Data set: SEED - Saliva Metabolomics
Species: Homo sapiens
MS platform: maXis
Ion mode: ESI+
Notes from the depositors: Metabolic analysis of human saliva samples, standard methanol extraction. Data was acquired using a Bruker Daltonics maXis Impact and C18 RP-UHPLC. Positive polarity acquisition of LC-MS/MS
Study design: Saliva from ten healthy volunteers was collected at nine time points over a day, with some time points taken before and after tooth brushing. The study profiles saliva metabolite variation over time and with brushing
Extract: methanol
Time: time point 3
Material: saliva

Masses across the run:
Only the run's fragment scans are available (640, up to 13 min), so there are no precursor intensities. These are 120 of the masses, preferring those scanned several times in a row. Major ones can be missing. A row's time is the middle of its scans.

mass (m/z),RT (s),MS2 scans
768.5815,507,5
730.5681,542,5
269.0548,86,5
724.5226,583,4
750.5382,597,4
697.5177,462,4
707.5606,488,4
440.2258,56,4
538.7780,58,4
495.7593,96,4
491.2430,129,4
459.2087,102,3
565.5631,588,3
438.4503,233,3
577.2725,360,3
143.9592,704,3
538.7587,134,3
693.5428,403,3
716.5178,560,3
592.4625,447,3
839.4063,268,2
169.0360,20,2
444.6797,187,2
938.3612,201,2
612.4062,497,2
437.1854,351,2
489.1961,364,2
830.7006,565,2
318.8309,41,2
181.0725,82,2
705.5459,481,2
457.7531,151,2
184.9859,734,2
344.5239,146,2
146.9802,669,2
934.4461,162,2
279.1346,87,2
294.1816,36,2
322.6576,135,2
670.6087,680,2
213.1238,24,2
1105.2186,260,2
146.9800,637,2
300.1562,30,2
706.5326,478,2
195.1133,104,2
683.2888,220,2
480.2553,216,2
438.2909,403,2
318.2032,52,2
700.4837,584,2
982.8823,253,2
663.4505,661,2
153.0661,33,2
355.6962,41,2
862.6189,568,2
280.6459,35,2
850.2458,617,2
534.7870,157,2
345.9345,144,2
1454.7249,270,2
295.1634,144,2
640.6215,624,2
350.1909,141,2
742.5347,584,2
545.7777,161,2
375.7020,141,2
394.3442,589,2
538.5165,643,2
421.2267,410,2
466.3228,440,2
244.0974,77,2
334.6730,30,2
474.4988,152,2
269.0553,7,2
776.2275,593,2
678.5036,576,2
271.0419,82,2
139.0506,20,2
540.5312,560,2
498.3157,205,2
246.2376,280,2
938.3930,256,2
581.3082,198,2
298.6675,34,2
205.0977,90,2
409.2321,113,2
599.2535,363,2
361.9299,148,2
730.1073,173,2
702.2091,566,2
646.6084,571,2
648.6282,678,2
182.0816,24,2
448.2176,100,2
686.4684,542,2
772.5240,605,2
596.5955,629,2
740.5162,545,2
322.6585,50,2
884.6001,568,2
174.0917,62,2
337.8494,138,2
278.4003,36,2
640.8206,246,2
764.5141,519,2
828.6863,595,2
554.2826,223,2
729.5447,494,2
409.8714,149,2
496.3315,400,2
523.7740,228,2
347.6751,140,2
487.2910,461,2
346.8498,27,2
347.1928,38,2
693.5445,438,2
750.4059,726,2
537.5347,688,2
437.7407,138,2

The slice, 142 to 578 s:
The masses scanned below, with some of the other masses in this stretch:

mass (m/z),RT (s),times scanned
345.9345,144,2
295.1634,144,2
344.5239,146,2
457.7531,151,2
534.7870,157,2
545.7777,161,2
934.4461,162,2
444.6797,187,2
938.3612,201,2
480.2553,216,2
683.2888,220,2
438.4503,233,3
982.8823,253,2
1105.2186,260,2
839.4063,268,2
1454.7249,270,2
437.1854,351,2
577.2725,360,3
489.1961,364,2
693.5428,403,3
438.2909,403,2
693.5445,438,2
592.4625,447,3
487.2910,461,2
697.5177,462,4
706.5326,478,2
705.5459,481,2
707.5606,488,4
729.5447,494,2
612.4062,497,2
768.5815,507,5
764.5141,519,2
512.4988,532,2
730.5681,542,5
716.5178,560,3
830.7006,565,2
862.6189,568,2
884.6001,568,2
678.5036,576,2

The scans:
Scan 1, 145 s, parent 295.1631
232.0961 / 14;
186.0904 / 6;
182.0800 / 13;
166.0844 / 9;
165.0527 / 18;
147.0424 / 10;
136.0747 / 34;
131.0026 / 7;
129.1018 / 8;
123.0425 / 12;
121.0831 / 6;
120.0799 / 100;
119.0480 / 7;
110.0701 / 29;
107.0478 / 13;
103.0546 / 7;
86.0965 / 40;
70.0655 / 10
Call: [M+H]+ of C15H22N2O4; a weak lead is H-Leu-Tyr-OH, CC(C)CC(N)C(=O)NC(Cc1ccc(O)cc1)C(=O)O or something close to it. Class: Carboxylic acids and derivatives.
Assigned peaks:
232.0961 C13H14NO3+
186.0904 C12H12NO+
182.0800 C9H12NO3+
166.0844 C9H12NO2+
165.0527 C9H9O3+
147.0424 C9H7O2+
136.0747 C8H10NO+
129.1018 C6H13N2O+
123.0425 C7H7O2+
120.0799 C8H10N+
119.0480 C8H7O+
107.0478 C7H7O+
103.0546 C8H7+
86.0965 C5H12N+
70.0655 C4H8N+

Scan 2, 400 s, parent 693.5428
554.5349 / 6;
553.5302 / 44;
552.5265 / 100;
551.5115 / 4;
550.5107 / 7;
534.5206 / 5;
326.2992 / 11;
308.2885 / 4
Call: Likely inorganic or metal-containing ion.

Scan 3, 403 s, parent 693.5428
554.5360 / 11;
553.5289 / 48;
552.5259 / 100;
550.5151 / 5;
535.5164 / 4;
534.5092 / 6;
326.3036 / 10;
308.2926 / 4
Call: A weak lead: PE-Cer 35:0;O3, C37H77N2O7P, [M+H]+.
Assigned peaks:
326.3036 C20H40NO2+
308.2926 C20H38NO+

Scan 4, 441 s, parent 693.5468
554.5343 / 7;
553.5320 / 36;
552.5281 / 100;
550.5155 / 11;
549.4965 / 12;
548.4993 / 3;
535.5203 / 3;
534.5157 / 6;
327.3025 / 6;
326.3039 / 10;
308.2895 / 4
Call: Likely inorganic or metal-containing ion.

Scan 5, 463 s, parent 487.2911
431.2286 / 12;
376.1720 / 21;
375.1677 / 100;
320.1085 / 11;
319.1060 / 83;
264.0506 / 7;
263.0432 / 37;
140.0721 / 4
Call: Tentative composition C29H44O4P+. A better scan would help confirm this.
Chance of each structure for C29H43O4P [M+H]+:
CC(C)(C)c1cc2c(c(C(C)(C)C)c1)OP(=O)(O)Oc1c(cc(C(C)(C)C)cc1C(C)(C)C)C2 (26%)
not listed (74%)
Assigned peaks:
375.1677 C21H28O4P+
319.1060 C17H20O4P+

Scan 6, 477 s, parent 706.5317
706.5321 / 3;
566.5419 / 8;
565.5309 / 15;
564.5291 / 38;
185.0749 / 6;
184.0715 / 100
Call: C38H77NO8P+; most likely C38H76NO8P as [M+H]+. No structure assigned. Class: Glycerophospholipids.
Assigned peaks:
706.5321 C38H77NO8P+ (precursor)
184.0715 C5H15NO4P+

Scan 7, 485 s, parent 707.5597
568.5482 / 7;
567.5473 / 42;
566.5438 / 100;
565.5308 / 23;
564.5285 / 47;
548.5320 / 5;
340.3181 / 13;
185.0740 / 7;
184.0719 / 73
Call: Tentative composition C38H78N2O7P+. What was isolated is the M+2 isotope of that ion.

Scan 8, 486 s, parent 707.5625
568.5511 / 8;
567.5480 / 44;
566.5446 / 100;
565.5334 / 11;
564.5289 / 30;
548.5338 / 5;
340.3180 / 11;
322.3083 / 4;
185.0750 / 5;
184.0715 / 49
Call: Tentative composition C38H80N2O7P+. A better scan would help confirm this.
Assigned peaks:
340.3180 C21H42NO2+
322.3083 C21H40NO+
184.0715 C5H15NO4P+

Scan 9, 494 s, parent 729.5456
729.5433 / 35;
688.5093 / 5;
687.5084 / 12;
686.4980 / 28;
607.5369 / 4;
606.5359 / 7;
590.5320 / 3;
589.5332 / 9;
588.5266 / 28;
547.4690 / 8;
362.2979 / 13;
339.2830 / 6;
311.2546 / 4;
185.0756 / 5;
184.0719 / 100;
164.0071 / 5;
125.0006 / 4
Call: Tentative composition C38H79N2NaO7P+. Another ion of the same compound would help confirm this.
Assigned peaks:
729.5433 C38H79N2NaO7P+ (precursor)
687.5084 C35H73N2NaO7P+
164.0071 C2H8NNaO4P+

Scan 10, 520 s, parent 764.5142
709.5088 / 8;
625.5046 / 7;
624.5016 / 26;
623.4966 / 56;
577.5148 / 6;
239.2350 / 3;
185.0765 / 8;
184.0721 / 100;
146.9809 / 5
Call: Tentative composition C43H75NO8P+. A better scan would help confirm this.
Assigned peaks:
709.5088 C41H74O7P+
184.0721 C5H15NO4P+

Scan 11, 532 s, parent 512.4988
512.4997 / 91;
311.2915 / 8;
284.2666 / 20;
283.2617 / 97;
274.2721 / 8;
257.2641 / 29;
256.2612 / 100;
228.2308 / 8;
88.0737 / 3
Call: The ion is C32H66NO3+. A better scan would help confirm this.
Assigned peaks:
512.4997 C32H66NO3+ (precursor)
311.2915 C20H39O2+
283.2617 C18H35O2+
274.2721 C16H36NO2+
256.2612 C16H34NO+
228.2308 C14H30NO+

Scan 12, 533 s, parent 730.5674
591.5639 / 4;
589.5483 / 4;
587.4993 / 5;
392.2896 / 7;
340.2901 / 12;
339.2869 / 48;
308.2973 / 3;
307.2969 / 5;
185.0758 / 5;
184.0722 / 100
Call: Tentative composition C41H81NO7P+.
Assigned peaks:
392.2896 C20H43NO4P+
339.2869 C21H39O3+
307.2969 C21H39O+
184.0722 C5H15NO4P+

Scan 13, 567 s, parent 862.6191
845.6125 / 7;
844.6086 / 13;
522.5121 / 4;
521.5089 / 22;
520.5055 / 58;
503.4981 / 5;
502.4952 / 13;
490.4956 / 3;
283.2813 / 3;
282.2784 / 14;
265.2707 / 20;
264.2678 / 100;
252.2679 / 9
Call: Probably Hex2Cer 34:1;O2, C46H87NO13, as [M+H]+.
Assigned peaks:
844.6086 C46H86NO12+
520.5055 C34H66NO2+
502.4952 C34H64NO+
282.2784 C18H36NO+
264.2678 C18H34N+
252.2679 C17H34N+

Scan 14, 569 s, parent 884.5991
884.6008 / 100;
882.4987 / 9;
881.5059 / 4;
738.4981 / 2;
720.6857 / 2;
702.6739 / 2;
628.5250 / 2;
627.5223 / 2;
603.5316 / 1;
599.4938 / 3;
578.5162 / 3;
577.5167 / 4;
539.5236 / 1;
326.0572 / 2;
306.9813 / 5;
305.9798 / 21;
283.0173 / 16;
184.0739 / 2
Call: Elutes with scan 13, and together they fit one molecule, C46H87NO13, as [M+H]+ there and [M+Na]+ here. Without that clue: C48H87NO11P+; most likely C48H86NO11P as [M+H]+. No structure assigned. A better scan would help confirm this.
Assigned peaks:
884.6008 C48H87NO11P+ (precursor)
578.5162 C36H68NO4+
539.5236 C38H67O+
283.0173 C15H8O4P+

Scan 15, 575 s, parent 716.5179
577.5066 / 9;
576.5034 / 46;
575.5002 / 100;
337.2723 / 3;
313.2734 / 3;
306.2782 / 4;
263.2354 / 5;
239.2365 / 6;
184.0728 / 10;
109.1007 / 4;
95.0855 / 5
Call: Tentative composition C39H75NO8P+. A better scan would help confirm this.
Assigned peaks:
575.5002 C37H67O4+
306.2782 C20H36NO+
263.2354 C18H31O+
239.2365 C16H31O+
184.0728 C5H15NO4P+
95.0855 C7H11+

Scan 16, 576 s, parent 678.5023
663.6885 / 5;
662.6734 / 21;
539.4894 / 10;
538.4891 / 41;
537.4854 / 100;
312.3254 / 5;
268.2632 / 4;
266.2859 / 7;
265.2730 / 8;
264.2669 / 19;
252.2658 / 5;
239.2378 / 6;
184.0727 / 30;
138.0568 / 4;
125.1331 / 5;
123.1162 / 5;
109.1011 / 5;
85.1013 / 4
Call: Tentative composition C36H73NO8P+. Class: Glycerophospholipids.
Assigned peaks:
537.4854 C34H65O4+
312.3254 C20H42NO+
268.2632 C17H34NO+
266.2859 C18H36N+
264.2669 C18H34N+
252.2658 C17H34N+
239.2378 C16H31O+
184.0727 C5H15NO4P+
138.0568 C7H8NO2+
125.1331 C9H17+
123.1162 C9H15+
109.1011 C8H13+
85.1013 C6H13+

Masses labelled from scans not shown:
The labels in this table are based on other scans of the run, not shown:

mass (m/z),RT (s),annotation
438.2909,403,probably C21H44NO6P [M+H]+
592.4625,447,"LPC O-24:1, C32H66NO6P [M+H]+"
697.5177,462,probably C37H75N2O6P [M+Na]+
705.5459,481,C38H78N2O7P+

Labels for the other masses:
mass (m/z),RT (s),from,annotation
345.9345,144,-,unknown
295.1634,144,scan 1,"tentatively H-Leu-Tyr-OH or an isomer, C15H22N2O4 [M+H]+"
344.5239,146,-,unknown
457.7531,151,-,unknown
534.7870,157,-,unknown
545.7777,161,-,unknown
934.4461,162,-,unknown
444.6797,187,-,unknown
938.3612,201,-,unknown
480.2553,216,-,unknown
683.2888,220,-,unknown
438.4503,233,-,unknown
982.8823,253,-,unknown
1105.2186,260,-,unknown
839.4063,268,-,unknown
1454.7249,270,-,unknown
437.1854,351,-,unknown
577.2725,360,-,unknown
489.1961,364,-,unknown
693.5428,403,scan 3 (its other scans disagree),"tentatively PE-Cer 35:0;O3, C37H77N2O7P [M+H]+"
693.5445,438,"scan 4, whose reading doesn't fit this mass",unknown
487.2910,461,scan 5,tentatively C29H44O4P+
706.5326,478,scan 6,probably C38H76NO8P [M+H]+
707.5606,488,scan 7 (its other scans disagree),perhaps an isotope peak of C38H78N2O7P+
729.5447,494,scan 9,tentatively C38H79N2NaO7P+
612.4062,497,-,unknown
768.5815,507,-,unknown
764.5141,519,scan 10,tentatively C43H75NO8P+
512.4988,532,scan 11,probably C32H66NO3+
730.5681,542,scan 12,tentatively C41H81NO7P+
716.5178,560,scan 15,tentatively C39H75NO8P+
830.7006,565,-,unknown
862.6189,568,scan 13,"likely Hex2Cer 34:1;O2, C46H87NO13 [M+H]+"
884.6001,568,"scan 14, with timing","probably C48H86NO11P [M+H]+, though it may just be [M+Na]+ of the molecule that gives 862.6189 (likely Hex2Cer 34:1;O2)"
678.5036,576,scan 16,tentatively C36H73NO8P+